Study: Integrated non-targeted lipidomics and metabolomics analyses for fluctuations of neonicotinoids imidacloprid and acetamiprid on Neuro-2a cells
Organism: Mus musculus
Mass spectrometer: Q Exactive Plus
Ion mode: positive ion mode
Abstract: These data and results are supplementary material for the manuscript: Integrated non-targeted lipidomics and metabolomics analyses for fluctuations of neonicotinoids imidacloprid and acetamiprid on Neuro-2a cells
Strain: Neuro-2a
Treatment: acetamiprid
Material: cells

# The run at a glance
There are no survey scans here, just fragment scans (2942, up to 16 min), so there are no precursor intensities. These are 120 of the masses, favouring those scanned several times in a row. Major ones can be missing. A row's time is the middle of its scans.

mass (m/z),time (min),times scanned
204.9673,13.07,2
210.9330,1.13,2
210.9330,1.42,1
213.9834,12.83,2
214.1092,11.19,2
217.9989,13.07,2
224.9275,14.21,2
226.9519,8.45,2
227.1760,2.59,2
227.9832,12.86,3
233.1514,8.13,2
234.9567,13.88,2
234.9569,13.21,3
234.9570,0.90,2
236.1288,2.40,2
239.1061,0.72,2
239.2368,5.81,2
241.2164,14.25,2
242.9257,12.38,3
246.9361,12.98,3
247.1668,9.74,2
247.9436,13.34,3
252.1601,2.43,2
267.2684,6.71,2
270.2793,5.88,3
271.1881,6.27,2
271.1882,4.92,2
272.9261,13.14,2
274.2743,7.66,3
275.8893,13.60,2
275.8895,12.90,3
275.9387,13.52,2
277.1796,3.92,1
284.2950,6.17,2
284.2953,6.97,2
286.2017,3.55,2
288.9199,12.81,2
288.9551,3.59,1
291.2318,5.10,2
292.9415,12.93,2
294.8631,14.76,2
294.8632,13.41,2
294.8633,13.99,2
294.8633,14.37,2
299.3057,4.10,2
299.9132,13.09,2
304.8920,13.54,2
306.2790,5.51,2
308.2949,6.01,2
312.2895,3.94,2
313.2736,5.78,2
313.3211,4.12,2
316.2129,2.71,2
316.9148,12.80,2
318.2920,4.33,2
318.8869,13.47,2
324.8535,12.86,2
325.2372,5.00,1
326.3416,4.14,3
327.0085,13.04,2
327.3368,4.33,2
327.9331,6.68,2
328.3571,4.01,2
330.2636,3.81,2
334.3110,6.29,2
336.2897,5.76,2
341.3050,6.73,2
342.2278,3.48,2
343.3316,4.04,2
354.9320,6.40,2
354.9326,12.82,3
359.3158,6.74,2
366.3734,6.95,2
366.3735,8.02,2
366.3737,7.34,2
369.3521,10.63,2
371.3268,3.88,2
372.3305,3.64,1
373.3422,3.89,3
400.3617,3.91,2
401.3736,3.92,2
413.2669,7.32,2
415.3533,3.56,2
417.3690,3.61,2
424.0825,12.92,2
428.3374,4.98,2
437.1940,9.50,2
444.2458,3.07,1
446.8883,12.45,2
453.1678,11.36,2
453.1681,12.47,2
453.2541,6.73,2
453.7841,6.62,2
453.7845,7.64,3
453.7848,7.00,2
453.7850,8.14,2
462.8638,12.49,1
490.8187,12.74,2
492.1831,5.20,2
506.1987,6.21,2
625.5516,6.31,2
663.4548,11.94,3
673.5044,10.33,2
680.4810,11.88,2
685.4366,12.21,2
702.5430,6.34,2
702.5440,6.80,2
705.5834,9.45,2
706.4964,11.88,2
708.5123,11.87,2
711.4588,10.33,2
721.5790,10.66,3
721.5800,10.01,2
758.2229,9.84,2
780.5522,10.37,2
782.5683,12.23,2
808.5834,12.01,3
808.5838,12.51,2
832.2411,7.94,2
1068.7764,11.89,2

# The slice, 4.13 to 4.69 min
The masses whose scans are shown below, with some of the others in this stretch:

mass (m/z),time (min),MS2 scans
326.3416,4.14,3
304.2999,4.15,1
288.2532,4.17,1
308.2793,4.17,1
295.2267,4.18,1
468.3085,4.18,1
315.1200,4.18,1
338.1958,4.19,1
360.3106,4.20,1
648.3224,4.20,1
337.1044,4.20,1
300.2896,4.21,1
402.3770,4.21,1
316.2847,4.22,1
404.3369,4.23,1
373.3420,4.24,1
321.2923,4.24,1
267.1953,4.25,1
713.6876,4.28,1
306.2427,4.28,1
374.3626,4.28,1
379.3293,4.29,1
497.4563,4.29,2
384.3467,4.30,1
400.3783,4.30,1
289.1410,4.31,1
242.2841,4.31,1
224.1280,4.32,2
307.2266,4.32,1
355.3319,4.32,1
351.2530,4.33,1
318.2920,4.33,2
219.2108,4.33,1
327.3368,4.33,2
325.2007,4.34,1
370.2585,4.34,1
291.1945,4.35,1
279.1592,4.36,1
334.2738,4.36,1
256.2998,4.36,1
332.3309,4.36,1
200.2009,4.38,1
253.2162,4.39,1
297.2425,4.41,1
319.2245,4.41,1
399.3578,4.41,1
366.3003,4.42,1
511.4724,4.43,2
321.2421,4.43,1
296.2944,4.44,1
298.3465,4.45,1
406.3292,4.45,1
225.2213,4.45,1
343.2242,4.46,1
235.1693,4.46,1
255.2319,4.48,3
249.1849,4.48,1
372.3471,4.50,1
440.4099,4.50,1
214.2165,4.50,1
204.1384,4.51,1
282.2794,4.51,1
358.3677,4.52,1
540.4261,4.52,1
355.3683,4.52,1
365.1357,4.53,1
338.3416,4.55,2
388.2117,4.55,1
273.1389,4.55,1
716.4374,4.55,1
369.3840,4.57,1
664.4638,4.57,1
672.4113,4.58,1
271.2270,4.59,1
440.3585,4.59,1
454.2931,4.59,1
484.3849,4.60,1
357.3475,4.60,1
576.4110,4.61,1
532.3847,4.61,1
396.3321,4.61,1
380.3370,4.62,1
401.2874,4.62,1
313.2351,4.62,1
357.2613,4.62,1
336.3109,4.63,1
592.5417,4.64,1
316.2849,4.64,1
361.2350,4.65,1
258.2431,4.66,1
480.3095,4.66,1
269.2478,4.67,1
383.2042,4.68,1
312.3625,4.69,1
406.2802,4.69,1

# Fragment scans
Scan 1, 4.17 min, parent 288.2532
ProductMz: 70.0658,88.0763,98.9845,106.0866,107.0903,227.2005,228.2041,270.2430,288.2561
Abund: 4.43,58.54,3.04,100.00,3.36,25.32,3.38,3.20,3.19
Lauryl diethanolamide, C16H33NO3, [M+H]+, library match (level 2). SMILES CCCCCCCCCCCC(=O)N(CCO)CCO The spectrum does not place double bonds or branches. Class: Fatty Acyls.
Peaks: m/z 70.0658 C4H8N+; m/z 88.0763 C4H10NO+; m/z 106.0866 C4H12NO2+ (C12H22O lost); m/z 227.2005 C14H27O2+ (C2H7NO lost); m/z 270.2430 C16H32NO2+ (H2O lost); m/z 288.2561 precursor

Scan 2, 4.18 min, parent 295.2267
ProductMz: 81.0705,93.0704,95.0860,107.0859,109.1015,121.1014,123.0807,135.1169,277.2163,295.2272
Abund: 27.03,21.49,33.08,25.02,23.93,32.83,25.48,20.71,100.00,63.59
The ion is C18H31O3+. (p = 1.00).
Peaks: m/z 81.0705 C6H9+; m/z 93.0704 C7H9+; m/z 95.0860 C7H11+; m/z 107.0859 C8H11+ (C10H20O3 lost); m/z 109.1015 C8H13+ (C10H18O3 lost); m/z 121.1014 C9H13+ (C9H18O3 lost); m/z 123.0807 C8H11O+ (C10H20O2 lost); m/z 135.1169 C10H15+ (C8H16O3 lost); m/z 277.2163 C18H29O2+ (H2O lost); m/z 295.2272 precursor

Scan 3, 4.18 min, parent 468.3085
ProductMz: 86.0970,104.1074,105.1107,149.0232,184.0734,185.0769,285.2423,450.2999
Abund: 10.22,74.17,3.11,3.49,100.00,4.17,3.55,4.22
lysophosphatidylcholine; LPC 14:0; C22H46NO7P; [M+H]+.
Peaks: m/z 86.0970 C5H12N+; m/z 104.1074 C5H14NO+; m/z 184.0734 C5H15NO4P+; m/z 450.2999 C22H45NO6P+ (H2O lost)

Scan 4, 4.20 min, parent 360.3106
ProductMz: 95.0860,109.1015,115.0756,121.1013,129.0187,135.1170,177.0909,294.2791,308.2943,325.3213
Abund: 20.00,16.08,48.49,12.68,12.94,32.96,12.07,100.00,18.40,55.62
Ion formula probably C20H42NO4+. (p = 0.70).
Peaks: m/z 95.0860 C7H11+; m/z 109.1015 C8H13+; m/z 115.0756 C6H11O2+; m/z 121.1013 C9H13+; m/z 135.1170 C10H15+; m/z 294.2791 C19H36NO+

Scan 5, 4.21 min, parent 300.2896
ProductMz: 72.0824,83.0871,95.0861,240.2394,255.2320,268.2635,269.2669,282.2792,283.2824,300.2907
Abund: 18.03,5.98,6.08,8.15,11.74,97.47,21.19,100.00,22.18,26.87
The ion is C18H38NO2+. (p = 0.99).
Peaks: m/z 95.0861 C7H11+; m/z 255.2320 C16H31O2+ (C2H7N lost); m/z 268.2635 C17H34NO+ (CH4O lost); m/z 282.2792 C18H36NO+ (H2O lost); m/z 300.2907 precursor

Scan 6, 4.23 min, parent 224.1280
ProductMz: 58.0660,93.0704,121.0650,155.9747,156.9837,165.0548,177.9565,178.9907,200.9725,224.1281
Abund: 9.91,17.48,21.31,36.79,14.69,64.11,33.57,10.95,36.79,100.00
Ion formula probably C12H18NO3+.

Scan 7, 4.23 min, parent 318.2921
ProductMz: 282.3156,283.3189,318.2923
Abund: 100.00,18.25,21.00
Ion C19H41ClN+, likely [M+H]+ of C19H40ClN; structure open. (p = 0.97). Likely class: Organonitrogen compounds.
Peaks: m/z 282.3156 C19H40N+ (HCl lost); m/z 318.2923 precursor

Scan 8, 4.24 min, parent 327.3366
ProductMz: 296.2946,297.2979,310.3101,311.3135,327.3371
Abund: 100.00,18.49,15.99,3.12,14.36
Ion C20H43N2O+, likely [M+H]+ of C20H42N2O; structure open. (p = 0.98).
Ranked candidates for C20H42N2O [M+H]+: N-[3-(methylamino)propyl]hexadecanamide, CCCCCCCCCCCCCCCC(=O)NCCCNC (29%); something else (71%)
Peaks: m/z 296.2946 C19H38NO+ (CH5N lost); m/z 310.3101 C20H40NO+ (NH3 lost); m/z 327.3371 precursor

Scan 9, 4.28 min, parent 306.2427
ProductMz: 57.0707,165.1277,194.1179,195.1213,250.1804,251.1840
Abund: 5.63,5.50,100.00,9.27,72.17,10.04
The ion is C19H32NO2+. (p = 1.00). Likely class: Benzene and substituted derivatives.
Peaks: m/z 57.0707 C4H9+; m/z 165.1277 C11H17O+ (C8H15NO lost); m/z 194.1179 C11H16NO2+ (C8H16 lost); m/z 250.1804 C15H24NO2+ (C4H8 lost)

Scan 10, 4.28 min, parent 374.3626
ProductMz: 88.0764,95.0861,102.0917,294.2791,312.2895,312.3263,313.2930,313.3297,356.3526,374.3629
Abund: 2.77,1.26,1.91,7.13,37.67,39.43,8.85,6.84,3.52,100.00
Ion formula probably C22H48NO3+. (p = 0.65).
Ranked candidates for C22H47NO3 [M+H]+: 2-[hexadecyl-[2-(2-hydroxyethoxy)ethyl]amino]ethanol, CCCCCCCCCCCCCCCCN(CCO)CCOCCO (49%); something else (51%)
Peaks: m/z 88.0764 C4H10NO+; m/z 102.0917 C5H12NO+; m/z 294.2791 C19H36NO+; m/z 312.2895 C19H38NO2+; m/z 312.3263 C20H42NO+ (C2H6O2 lost); m/z 356.3526 C22H46NO2+ (H2O lost); m/z 374.3629 precursor

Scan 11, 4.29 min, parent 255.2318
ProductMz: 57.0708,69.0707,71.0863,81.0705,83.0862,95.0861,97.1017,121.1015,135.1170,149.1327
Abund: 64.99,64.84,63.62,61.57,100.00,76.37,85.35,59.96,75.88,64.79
The ion is C16H31O2+. (p = 1.00). Likely class: Fatty Acyls. Possibly formed in the source.
Peaks: m/z 57.0708 C4H9+ (C12H22O2 lost); m/z 69.0707 C5H9+ (C11H22O2 lost); m/z 71.0863 C5H11+ (C11H20O2 lost); m/z 81.0705 C6H9+ (C10H22O2 lost); m/z 83.0862 C6H11+ (C10H20O2 lost); m/z 95.0861 C7H11+ (C9H20O2 lost); m/z 97.1017 C7H13+ (C9H18O2 lost); m/z 121.1015 C9H13+; m/z 135.1170 C10H15+

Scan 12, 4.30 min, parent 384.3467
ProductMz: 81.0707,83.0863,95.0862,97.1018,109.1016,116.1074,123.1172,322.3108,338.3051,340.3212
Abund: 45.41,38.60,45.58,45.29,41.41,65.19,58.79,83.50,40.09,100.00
The ion is C23H46NO3+. (p = 0.99).
Peaks: m/z 81.0707 C6H9+; m/z 83.0863 C6H11+; m/z 95.0862 C7H11+; m/z 97.1018 C7H13+; m/z 109.1016 C8H13+; m/z 116.1074 C6H14NO+; m/z 123.1172 C9H15+; m/z 322.3108 C21H40NO+ (C2H6O2 lost); m/z 338.3051 C21H40NO2+ (C2H6O lost); m/z 340.3212 C21H42NO2+ (C2H4O lost)

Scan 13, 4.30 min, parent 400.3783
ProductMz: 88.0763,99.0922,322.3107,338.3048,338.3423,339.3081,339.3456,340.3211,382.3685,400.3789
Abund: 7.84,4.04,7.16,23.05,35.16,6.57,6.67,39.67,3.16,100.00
The ion is C24H50NO3+. (p = 0.99).
Ranked candidates: CCCCCCCCC=CCCCCCCCCN(CCO)CCOCCO as [M+H]+ (26%); tris(2-hydroxyethyl)-[(Z)-octadec-9-enyl]azanium, CCCCCCCCC=CCCCCCCCC[N+](CCO)(CCO)CCO as [M]+ (3%); something else (71%)
Peaks: m/z 88.0763 C4H10NO+; m/z 322.3107 C21H40NO+; m/z 338.3423 C22H44NO+ (C2H6O2 lost); m/z 340.3211 C21H42NO2+ (C3H8O lost); m/z 382.3685 C24H48NO2+ (H2O lost); m/z 400.3789 precursor

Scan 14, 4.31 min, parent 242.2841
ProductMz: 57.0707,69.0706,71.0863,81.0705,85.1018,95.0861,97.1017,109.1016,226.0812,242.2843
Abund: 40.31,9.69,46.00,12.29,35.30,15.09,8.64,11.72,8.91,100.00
The ion is C16H36N+. (p = 1.00). Likely class: Organonitrogen compounds.
Peaks: m/z 57.0707 C4H9+ (C12H27N lost); m/z 69.0706 C5H9+; m/z 71.0863 C5H11+ (C11H25N lost); m/z 85.1018 C6H13+ (C10H23N lost); m/z 97.1017 C7H13+; m/z 242.2843 precursor

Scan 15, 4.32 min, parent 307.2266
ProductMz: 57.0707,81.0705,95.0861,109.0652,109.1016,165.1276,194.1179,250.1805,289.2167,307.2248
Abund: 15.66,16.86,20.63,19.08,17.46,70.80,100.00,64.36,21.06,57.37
Losses from the precursor: H2O to 289.2167. Small ions: 109.1016 C8H13+, 109.0652 C7H9O+, 95.0861 C7H11+, 81.0705 C6H9+, 57.0707 C4H9+.

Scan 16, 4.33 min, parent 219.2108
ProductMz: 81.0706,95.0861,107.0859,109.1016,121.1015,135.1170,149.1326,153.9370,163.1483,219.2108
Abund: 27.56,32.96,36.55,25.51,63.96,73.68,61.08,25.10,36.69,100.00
The ion is C16H27+. (p = 1.00).
Peaks: m/z 81.0706 C6H9+ (C10H18 lost); m/z 95.0861 C7H11+ (C9H16 lost); m/z 107.0859 C8H11+ (C8H16 lost); m/z 109.1016 C8H13+ (C8H14 lost); m/z 121.1015 C9H13+ (C7H14 lost); m/z 135.1170 C10H15+ (C6H12 lost); m/z 149.1326 C11H17+ (C5H10 lost); m/z 163.1483 C12H19+ (C4H8 lost); m/z 219.2108 precursor

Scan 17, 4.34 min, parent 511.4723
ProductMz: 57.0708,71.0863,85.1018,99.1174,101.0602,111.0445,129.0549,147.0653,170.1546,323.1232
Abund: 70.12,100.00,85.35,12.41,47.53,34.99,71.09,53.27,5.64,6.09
The ion is C32H63O4+. (p = 0.98). Likely class: Fatty Acyls.
Peaks: m/z 57.0708 C4H9+; m/z 71.0863 C5H11+; m/z 85.1018 C6H13+; m/z 99.1174 C7H15+; m/z 101.0602 C5H9O2+; m/z 111.0445 C6H7O2+; m/z 129.0549 C6H9O3+; m/z 147.0653 C6H11O4+

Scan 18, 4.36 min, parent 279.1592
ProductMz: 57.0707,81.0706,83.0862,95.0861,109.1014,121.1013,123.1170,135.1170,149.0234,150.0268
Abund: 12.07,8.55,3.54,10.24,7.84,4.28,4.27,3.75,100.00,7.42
Formula C16H22O4, ion [M+H]+. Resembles Dibutyl phthalate (CCCCOC(=O)c1ccccc1C(=O)OCCCC) but not peak for peak; possibly an isomer. (Benzene and substituted derivatives).
Peaks: m/z 81.0706 C6H9+ (C10H14O4 lost); m/z 95.0861 C7H11+ (C9H12O4 lost); m/z 109.1014 C8H13+ (C8H10O4 lost); m/z 121.1013 C9H13+ (C7H10O4 lost); m/z 123.1170 C9H15+ (C7H8O4 lost); m/z 135.1170 C10H15+ (C6H8O4 lost); m/z 149.0234 C8H5O3+ (C8H18O lost)

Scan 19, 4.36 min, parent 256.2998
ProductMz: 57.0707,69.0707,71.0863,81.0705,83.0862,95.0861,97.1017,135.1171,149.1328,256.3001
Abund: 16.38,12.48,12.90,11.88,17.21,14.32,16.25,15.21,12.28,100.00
Ion formula probably C17H38N+.

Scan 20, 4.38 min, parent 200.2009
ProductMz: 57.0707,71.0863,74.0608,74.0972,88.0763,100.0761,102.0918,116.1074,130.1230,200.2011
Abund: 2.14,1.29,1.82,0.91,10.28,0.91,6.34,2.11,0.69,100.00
[M+H]+ of C12H25NO; probably Dodecanamide, CCCCCCCCCCCC(N)=O or a near isomer. (p = 0.81). Likely class: Fatty Acyls.
Peaks: m/z 57.0707 C4H9+ (C8H17NO lost); m/z 71.0863 C5H11+ (C7H15NO lost); m/z 74.0608 C3H8NO+ (C9H18 lost); m/z 74.0972 C4H12N+ (C8H14O lost); m/z 88.0763 C4H10NO+ (C8H16 lost); m/z 100.0761 C5H10NO+ (C7H16 lost); m/z 102.0918 C5H12NO+ (C7H14 lost); m/z 116.1074 C6H14NO+ (C6H12 lost); m/z 130.1230 C7H16NO+ (C5H10 lost); m/z 200.2011 precursor

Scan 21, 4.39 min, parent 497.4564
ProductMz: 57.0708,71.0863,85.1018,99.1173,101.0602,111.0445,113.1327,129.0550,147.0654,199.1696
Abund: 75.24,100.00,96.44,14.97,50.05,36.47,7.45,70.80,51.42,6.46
The ion is C31H61O4+. (p = 0.94). Likely class: Fatty Acyls. This scan alone may not settle the call.
Peaks: m/z 57.0708 C4H9+; m/z 71.0863 C5H11+; m/z 85.1018 C6H13+; m/z 99.1173 C7H15+; m/z 101.0602 C5H9O2+; m/z 111.0445 C6H7O2+; m/z 113.1327 C8H17+; m/z 129.0550 C6H9O3+; m/z 147.0654 C6H11O4+; m/z 199.1696 C12H23O2+

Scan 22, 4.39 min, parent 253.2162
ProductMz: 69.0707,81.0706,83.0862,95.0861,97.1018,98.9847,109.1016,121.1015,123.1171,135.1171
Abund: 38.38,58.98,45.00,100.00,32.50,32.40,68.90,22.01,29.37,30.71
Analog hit: FA 18:2;O | [M+H-H2O]+ | delta -26.0157 | -C2H2. Ion formula C16H29O2+. The formula is firmer than the structure.
Peaks: m/z 69.0707 C5H9+ (C11H20O2 lost); m/z 81.0706 C6H9+ (C10H20O2 lost); m/z 83.0862 C6H11+ (C10H18O2 lost); m/z 95.0861 C7H11+ (C9H18O2 lost); m/z 97.1018 C7H13+ (C9H16O2 lost); m/z 109.1016 C8H13+ (C8H16O2 lost); m/z 121.1015 C9H13+ (C7H16O2 lost); m/z 123.1171 C9H15+ (C7H14O2 lost); m/z 135.1171 C10H15+ (C6H14O2 lost)

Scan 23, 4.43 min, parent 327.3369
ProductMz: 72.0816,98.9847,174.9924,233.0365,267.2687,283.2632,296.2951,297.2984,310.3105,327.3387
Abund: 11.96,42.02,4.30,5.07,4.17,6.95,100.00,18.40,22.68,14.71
Ion C20H43N2O+, likely [M+H]+ of C20H42N2O; structure open. (p = 0.97).
Ranked candidates for C20H42N2O [M+H]+: N-[3-(methylamino)propyl]hexadecanamide, CCCCCCCCCCCCCCCC(=O)NCCCNC (24%); CCCCCCCCCCCCCCCC(=O)N(C)CCCN (in silico) (3%); something else (73%)
Peaks: m/z 72.0816 C4H10N+; m/z 267.2687 C18H35O+ (C2H8N2 lost); m/z 296.2951 C19H38NO+ (CH5N lost); m/z 310.3105 C20H40NO+ (NH3 lost); m/z 327.3387 precursor

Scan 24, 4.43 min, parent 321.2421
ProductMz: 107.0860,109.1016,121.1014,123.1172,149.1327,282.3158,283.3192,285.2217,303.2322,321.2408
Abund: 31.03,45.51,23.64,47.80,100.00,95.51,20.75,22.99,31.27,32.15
Ion C20H33O3+, likely [M+H]+ of C20H32O3; structure open. (p = 0.94).
Peaks: m/z 107.0860 C8H11+; m/z 109.1016 C8H13+; m/z 121.1014 C9H13+; m/z 123.1172 C9H15+ (C11H18O3 lost); m/z 149.1327 C11H17+ (C9H16O3 lost); m/z 285.2217 C20H29O+ (2 H2O lost); m/z 303.2322 C20H31O2+ (H2O lost); m/z 321.2408 precursor

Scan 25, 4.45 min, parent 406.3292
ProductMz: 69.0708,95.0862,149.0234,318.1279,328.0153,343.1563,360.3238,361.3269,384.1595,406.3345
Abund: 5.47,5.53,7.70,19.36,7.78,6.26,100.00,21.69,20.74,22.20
The ion is C23H45NNaO3+. This ion alone may not settle the call. (p = 0.97).
Peaks: m/z 69.0708 C5H9+; m/z 95.0862 C7H11+; m/z 360.3238 C22H43NNaO+ (CH2O2 lost); m/z 406.3345 precursor

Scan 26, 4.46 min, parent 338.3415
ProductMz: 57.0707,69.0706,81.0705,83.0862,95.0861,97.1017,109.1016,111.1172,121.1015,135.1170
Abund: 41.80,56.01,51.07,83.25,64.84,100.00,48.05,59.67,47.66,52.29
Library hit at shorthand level: FA 22:1 amide | C22H43NO | [M+H]+. Belongs to fatty acid amide.
Peaks: m/z 57.0707 C4H9+; m/z 69.0706 C5H9+; m/z 81.0705 C6H9+; m/z 83.0862 C6H11+; m/z 95.0861 C7H11+; m/z 97.1017 C7H13+; m/z 109.1016 C8H13+; m/z 111.1172 C8H15+; m/z 121.1015 C9H13+; m/z 135.1170 C10H15+

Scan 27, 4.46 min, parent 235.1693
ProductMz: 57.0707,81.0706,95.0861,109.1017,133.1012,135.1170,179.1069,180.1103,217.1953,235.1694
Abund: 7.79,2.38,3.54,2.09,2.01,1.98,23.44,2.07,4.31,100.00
Ion C15H23O2+, likely [M+H]+ of C15H22O2; structure open. (p = 0.98).
Ranked candidates for C15H22O2 [M+H]+: 3,5-Ditert-butyl-4-hydroxybenzaldehyde, CC(C)(C)c1cc(C=O)cc(C(C)(C)C)c1O (19%); 3,5-Di-tert-butylsalicylaldehyde, CC(C)(C)c1cc(C=O)c(O)c(C(C)(C)C)c1 (13%); 3,5-Di-tert-butylbenzoic acid, CC(C)(C)c1cc(C(=O)O)cc(C(C)(C)C)c1 (4%); something else (64%)
Peaks: m/z 57.0707 C4H9+ (C11H14O2 lost); m/z 81.0706 C6H9+ (C9H14O2 lost); m/z 95.0861 C7H11+ (C8H12O2 lost); m/z 109.1017 C8H13+ (C7H10O2 lost); m/z 133.1012 C10H13+ (C5H10O2 lost); m/z 135.1170 C10H15+ (C5H8O2 lost); m/z 179.1069 C11H15O2+ (C4H8 lost); m/z 235.1694 precursor

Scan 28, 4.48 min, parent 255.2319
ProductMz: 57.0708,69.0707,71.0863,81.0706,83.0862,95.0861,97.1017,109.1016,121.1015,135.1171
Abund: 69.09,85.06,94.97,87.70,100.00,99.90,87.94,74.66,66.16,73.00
The ion is C16H31O2+. (p = 1.00). Likely class: Fatty Acyls. Possibly formed in the source.
Peaks: m/z 57.0708 C4H9+ (C12H22O2 lost); m/z 69.0707 C5H9+ (C11H22O2 lost); m/z 71.0863 C5H11+ (C11H20O2 lost); m/z 81.0706 C6H9+ (C10H22O2 lost); m/z 83.0862 C6H11+ (C10H20O2 lost); m/z 95.0861 C7H11+ (C9H20O2 lost); m/z 97.1017 C7H13+ (C9H18O2 lost); m/z 109.1016 C8H13+ (C8H18O2 lost); m/z 121.1015 C9H13+; m/z 135.1171 C10H15+

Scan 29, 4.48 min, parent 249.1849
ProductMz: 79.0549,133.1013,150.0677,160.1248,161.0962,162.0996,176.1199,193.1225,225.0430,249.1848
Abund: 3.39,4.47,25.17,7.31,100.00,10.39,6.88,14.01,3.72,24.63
Ion C16H25O2+, likely [M+H]+ of C16H24O2; structure open. (p = 0.85).
Peaks: m/z 133.1013 C10H13+ (C6H12O2 lost); m/z 150.0677 C9H10O2+•; m/z 161.0962 C11H13O+ (C5H12O lost); m/z 193.1225 C12H17O2+ (C4H8 lost); m/z 249.1848 precursor

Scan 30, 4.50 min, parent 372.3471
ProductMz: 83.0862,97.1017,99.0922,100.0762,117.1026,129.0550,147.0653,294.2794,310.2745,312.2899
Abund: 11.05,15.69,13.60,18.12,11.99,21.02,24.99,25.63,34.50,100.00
The ion is C22H46NO3+. (p = 0.93).
Peaks: m/z 83.0862 C6H11+; m/z 97.1017 C7H13+; m/z 100.0762 C5H10NO+; m/z 129.0550 C6H9O3+; m/z 294.2794 C19H36NO+; m/z 310.2745 C19H36NO2+; m/z 312.2899 C19H38NO2+ (C3H8O lost)

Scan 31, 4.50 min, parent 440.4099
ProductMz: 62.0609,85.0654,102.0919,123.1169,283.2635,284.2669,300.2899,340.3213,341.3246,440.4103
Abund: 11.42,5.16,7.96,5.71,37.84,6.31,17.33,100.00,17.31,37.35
Ion C27H54NO3+, likely [M+H]+ of C27H53NO3; structure open. (p = 0.96). Likely class: Fatty Acyls.
Ranked candidates for C27H53NO3 [M+H]+: CCCCCCCCCCCCCCCC(=O)OCCN1C(C)(C)CC(O)CC1(C)C (in silico) (20%); something else (80%)
Peaks: m/z 62.0609 C2H8NO+; m/z 85.0654 C5H9O+; m/z 102.0919 C5H12NO+; m/z 123.1169 C9H15+; m/z 283.2635 C18H35O2+ (C9H19NO lost); m/z 300.2899 C18H38NO2+ (C9H16O lost); m/z 340.3213 C21H42NO2+ (C6H12O lost); m/z 440.4103 precursor

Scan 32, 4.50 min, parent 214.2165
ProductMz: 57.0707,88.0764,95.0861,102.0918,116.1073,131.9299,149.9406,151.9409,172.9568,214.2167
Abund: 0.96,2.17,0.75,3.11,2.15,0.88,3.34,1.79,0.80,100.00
Ion C13H28NO+, likely [M+H]+ of C13H27NO; structure open. (p = 0.97). Likely class: Fatty Acyls.
Ranked candidates for C13H27NO [M+H]+: Tridecanamide, CCCCCCCCCCCCC(N)=O (29%); N-methyldodecanamide, CCCCCCCCCCCC(=O)NC (8%); something else (63%)
Peaks: m/z 57.0707 C4H9+ (C9H19NO lost); m/z 88.0764 C4H10NO+ (C9H18 lost); m/z 95.0861 C7H11+; m/z 102.0918 C5H12NO+ (C8H16 lost); m/z 116.1073 C6H14NO+ (C7H14 lost); m/z 214.2167 precursor

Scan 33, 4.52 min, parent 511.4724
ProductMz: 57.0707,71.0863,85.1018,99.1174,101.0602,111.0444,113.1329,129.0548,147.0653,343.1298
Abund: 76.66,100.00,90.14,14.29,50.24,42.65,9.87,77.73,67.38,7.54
The ion is C32H63O4+. (p = 0.98). Likely class: Fatty Acyls.
Peaks: m/z 57.0707 C4H9+; m/z 71.0863 C5H11+; m/z 85.1018 C6H13+; m/z 99.1174 C7H15+; m/z 101.0602 C5H9O2+; m/z 111.0444 C6H7O2+; m/z 113.1329 C8H17+; m/z 129.0548 C6H9O3+; m/z 147.0653 C6H11O4+

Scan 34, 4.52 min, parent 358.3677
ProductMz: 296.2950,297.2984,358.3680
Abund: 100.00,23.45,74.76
The ion is C22H48NO2+. (p = 0.92).
Peaks: m/z 296.2950 C19H38NO+; m/z 358.3680 precursor

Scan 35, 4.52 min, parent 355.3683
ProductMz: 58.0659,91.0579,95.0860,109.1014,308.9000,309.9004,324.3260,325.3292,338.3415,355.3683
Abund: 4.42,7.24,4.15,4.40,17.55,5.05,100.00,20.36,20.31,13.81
Ion C22H47N2O+, likely [M+H]+ of C22H46N2O; structure open. (p = 0.97).
Ranked candidates for C22H46N2O [M+H]+: N-[3-(methylamino)propyl]octadecanamide, CCCCCCCCCCCCCCCCCC(=O)NCCCNC (18%); something else (82%)
Peaks: m/z 58.0659 C3H8N+; m/z 95.0860 C7H11+; m/z 109.1014 C8H13+; m/z 324.3260 C21H42NO+ (CH5N lost); m/z 338.3415 C22H44NO+ (NH3 lost); m/z 355.3683 precursor

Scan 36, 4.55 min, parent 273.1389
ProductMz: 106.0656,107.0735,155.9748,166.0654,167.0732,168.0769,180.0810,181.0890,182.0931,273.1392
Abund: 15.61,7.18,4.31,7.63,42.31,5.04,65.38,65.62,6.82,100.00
Ion formula probably C19H17N2+. (p = 0.66).
Ranked candidates for C19H16N2 [M+H]+: N-methyl-N-phenylcarbazol-9-amine, CN(c1ccccc1)n1c2ccccc2c2ccccc21 (44%); something else (56%)
Peaks: m/z 106.0656 C7H8N+ (C12H9N lost); m/z 107.0735 C7H9N+•; m/z 166.0654 C12H8N+ (C7H9N lost); m/z 167.0732 C12H9N+•; m/z 180.0810 C13H10N+ (C6H7N lost); m/z 181.0890 C13H11N+•; m/z 273.1392 precursor

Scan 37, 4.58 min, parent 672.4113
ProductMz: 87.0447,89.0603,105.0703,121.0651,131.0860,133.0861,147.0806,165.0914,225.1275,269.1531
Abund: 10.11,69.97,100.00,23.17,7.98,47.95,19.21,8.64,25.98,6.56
Tentative formulas, best first: C38H58NO9+ 0.61. Assuming C38H58NO9+: fragments: 225.1275 C16H17O+, 165.0914 C10H13O2+, 147.0806 C10H11O+, 131.0860 C10H11+, 121.0651 C8H9O+, 105.0703 C8H9+, 87.0447 C4H7O2+.

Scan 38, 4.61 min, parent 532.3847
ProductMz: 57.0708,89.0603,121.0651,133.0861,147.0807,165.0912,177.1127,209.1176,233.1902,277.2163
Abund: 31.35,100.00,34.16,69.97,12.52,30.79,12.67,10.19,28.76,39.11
Likely CC(C)(C)CC(C)(C)c1ccc(OCCOCCOCCOCCOCCOCCOCCO)cc1 (C28H50O8, [M+NH4]+). (p = 0.78). Likely class: Benzene and substituted derivatives.
Ranked candidates for C28H50O8 [M+NH4]+: CC(C)(C)CC(C)(C)c1ccc(OCCOCCOCCOCCOCCOCCOCCO)cc1 (78%); something else (22%)
Peaks: m/z 57.0708 C4H9+ (*C(C)(C)C); m/z 121.0651 C8H9O+; m/z 147.0807 C10H11O+; m/z 165.0912 C10H13O2+; m/z 209.1176 C12H17O3+; m/z 233.1902 C16H25O+ (*CCOc1ccc(C(C)(C)CC(C)(C)C)cc1); m/z 277.2163 C18H29O2+ (*CCOCCOc1ccc(C(C)(C)CC(C)(C)C)cc1)

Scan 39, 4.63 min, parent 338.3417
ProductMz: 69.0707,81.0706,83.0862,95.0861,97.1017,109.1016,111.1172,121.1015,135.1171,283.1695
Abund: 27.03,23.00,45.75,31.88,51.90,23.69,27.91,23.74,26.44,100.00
The ion is C22H44NO+. (p = 1.00). Likely class: Fatty Acyls.
Peaks: m/z 69.0707 C5H9+; m/z 81.0706 C6H9+; m/z 83.0862 C6H11+; m/z 95.0861 C7H11+; m/z 97.1017 C7H13+; m/z 109.1016 C8H13+; m/z 111.1172 C8H15+; m/z 121.1015 C9H13+; m/z 135.1171 C10H15+

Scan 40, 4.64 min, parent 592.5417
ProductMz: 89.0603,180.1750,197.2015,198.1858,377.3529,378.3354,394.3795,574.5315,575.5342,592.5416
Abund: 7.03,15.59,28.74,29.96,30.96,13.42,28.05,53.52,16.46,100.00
[M+H]+ of C36H69N3O3; best candidate, uncertain: 1,14,27-triazacyclononatriacontane-2,15,28-trione, O=C1CCCCCCCCCCCNC(=O)CCCCCCCCCCCNC(=O)CCCCCCCCCCCN1. (p = 0.52).
Ranked candidates for C36H69N3O3 [M+H]+: 1,14,27-triazacyclononatriacontane-2,15,28-trione, O=C1CCCCCCCCCCCNC(=O)CCCCCCCCCCCNC(=O)CCCCCCCCCCCN1 (52%); something else (48%)
Peaks: m/z 180.1750 C12H22N+; m/z 197.2015 C12H25N2+; m/z 198.1858 C12H24NO+; m/z 377.3529 C24H45N2O+; m/z 394.3795 C24H48N3O+ (C12H22O2 lost); m/z 574.5315 C36H68N3O2+ (H2O lost); m/z 592.5416 precursor

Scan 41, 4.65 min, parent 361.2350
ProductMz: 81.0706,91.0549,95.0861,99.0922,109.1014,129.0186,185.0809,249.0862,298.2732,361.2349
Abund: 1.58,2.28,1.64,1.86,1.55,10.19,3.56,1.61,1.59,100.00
Small ions: 109.1014 C8H13+, 99.0922 C5H11N2+, 95.0861 C7H11+, 91.0549 C7H7+, 81.0706 C6H9+.

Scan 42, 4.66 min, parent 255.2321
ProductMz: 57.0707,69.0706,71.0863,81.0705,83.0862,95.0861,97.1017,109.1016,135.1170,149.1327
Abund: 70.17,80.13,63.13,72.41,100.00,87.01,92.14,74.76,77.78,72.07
The ion is C16H31O2+. (p = 1.00). Likely class: Fatty Acyls.
Peaks: m/z 57.0707 C4H9+ (C12H22O2 lost); m/z 69.0706 C5H9+ (C11H22O2 lost); m/z 71.0863 C5H11+ (C11H20O2 lost); m/z 81.0705 C6H9+ (C10H22O2 lost); m/z 83.0862 C6H11+ (C10H20O2 lost); m/z 95.0861 C7H11+ (C9H20O2 lost); m/z 97.1017 C7H13+ (C9H18O2 lost); m/z 109.1016 C8H13+ (C8H18O2 lost); m/z 135.1170 C10H15+

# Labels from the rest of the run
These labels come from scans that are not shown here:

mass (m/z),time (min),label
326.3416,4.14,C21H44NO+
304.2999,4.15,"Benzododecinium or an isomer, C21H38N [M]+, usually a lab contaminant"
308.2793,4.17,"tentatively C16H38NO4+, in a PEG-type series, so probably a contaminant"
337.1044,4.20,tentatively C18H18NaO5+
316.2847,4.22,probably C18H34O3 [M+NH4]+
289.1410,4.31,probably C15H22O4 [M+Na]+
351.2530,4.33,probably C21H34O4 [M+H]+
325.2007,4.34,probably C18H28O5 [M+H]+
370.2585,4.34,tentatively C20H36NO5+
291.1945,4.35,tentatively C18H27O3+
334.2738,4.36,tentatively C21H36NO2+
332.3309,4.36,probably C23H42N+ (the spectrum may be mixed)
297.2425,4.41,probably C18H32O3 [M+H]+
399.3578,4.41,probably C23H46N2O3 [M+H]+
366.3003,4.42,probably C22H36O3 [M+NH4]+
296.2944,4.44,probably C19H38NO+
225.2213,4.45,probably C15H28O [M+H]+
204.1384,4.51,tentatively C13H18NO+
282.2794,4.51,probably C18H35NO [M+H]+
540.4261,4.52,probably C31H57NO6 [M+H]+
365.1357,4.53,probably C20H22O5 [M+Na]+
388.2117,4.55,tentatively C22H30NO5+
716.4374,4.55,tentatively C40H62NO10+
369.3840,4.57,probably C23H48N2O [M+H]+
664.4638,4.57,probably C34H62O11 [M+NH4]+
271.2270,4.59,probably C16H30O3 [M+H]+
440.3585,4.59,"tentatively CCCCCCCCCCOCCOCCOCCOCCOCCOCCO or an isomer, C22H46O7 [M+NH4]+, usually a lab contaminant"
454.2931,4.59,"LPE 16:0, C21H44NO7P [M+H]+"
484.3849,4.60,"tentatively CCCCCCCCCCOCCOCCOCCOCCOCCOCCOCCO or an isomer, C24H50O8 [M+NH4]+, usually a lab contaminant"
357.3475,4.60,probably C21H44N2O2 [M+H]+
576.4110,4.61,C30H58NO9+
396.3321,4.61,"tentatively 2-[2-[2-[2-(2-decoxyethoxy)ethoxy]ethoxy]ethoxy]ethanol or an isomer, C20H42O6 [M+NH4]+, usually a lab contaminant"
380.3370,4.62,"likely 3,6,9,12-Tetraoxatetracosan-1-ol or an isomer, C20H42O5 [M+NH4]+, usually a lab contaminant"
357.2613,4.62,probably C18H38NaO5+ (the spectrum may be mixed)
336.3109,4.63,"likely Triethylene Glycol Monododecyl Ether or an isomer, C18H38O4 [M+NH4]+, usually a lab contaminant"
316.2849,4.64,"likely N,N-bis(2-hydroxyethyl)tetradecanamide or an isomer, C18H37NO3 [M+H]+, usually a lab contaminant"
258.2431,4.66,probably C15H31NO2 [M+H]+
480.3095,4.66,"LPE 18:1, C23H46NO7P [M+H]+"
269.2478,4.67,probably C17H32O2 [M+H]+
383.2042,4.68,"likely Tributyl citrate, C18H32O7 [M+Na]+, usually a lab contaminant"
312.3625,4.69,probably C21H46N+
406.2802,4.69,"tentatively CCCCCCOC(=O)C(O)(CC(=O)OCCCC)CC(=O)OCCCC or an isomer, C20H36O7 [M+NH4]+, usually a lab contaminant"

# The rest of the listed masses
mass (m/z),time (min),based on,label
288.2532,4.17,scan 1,"putatively Lauryl diethanolamide or an isomer, C16H33NO3 [M+H]+, usually a lab contaminant"
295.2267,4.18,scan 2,C18H31O3+
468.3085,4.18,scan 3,"LPC 14:0, C22H46NO7P [M+H]+"
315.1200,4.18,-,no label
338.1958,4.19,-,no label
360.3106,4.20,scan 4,tentatively C20H42NO4+
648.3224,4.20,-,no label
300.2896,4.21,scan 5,C18H38NO2+
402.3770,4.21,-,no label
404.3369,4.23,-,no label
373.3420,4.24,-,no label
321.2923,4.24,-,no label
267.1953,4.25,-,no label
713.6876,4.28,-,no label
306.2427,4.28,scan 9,C19H32NO2+
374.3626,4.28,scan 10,tentatively C22H48NO3+
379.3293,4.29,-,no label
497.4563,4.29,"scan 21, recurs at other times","probably C31H61O4+ (perhaps background, or a peak's tail)"
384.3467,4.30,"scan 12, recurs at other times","C23H46NO3+ (perhaps background, or a peak's tail)"
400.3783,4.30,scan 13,C24H50NO3+
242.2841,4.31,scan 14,C16H36N+
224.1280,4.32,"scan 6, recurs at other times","tentatively C12H18NO3+ (perhaps background, or a peak's tail)"
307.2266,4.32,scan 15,no label
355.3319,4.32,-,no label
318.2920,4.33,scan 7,probably C19H40ClN [M+H]+
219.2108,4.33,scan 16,C16H27+
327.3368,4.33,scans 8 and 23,probably C20H42N2O [M+H]+
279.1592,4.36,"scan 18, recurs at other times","tentatively Dibutyl phthalate or an isomer, C16H22O4 [M+H]+, usually a lab contaminant (perhaps background, or a peak's tail)"
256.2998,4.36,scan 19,tentatively C17H38N+
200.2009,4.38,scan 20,"likely Dodecanamide or an isomer, C12H25NO [M+H]+, usually a lab contaminant"
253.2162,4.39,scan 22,C16H29O2+
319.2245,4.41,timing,probably [M+Na]+ of the molecule that gives 297.2425 (C18H32O3)
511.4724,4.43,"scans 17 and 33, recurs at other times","C32H63O4+ (perhaps background, or a peak's tail)"
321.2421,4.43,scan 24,probably C20H32O3 [M+H]+
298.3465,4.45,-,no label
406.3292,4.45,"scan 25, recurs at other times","probably C23H45NNaO3+ (perhaps background, or a peak's tail)"
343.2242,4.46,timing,probably [M+Na]+ of the molecule that gives 321.2421 (C20H32O3)
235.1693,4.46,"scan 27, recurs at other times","probably C15H22O2 [M+H]+ (perhaps background, or a peak's tail)"
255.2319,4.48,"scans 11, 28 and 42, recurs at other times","C16H31O2+ (perhaps background, or a peak's tail)"
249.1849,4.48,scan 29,probably C16H24O2 [M+H]+
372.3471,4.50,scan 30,C22H46NO3+
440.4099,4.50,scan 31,probably C27H53NO3 [M+H]+
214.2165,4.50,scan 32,probably C13H27NO [M+H]+
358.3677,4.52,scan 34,C22H48NO2+
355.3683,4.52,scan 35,probably C22H46N2O [M+H]+
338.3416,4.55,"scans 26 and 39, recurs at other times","putatively FA 22:1 amide, C22H43NO [M+H]+, usually a lab contaminant (perhaps background, or a peak's tail)"
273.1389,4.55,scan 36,tentatively C19H17N2+
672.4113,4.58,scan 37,no label
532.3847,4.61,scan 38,"likely CC(C)(C)CC(C)(C)c1ccc(OCCOCCOCCOCCOCCOCCOCCO)cc1, C28H50O8 [M+NH4]+, usually a lab contaminant"
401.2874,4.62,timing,"probably [M+Na]+ of the molecule that gives 396.3321 (C20H42O6), usually a lab contaminant"
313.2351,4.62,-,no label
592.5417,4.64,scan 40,"tentatively 1,14,27-triazacyclononatriacontane-2,15,28-trione, C36H69N3O3 [M+H]+, usually a lab contaminant"
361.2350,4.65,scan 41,no label

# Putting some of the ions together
- At 4.41 min, 2 masses probably come from one molecule, C18H32O3: 297.2425 [M+H]+ and 319.2245 [M+Na]+.
- At 4.43 min, 2 masses probably come from one molecule, C20H32O3: 321.2421 [M+H]+ and 343.2242 [M+Na]+.
- At 4.61 min, 2 masses probably come from one molecule, tentatively 2-[2-[2-[2-(2-decoxyethoxy)ethoxy]ethoxy]ethoxy]ethanol or an isomer (C20H42O6), usually a lab contaminant: 396.3321 [M+NH4]+ and 401.2874 [M+Na]+.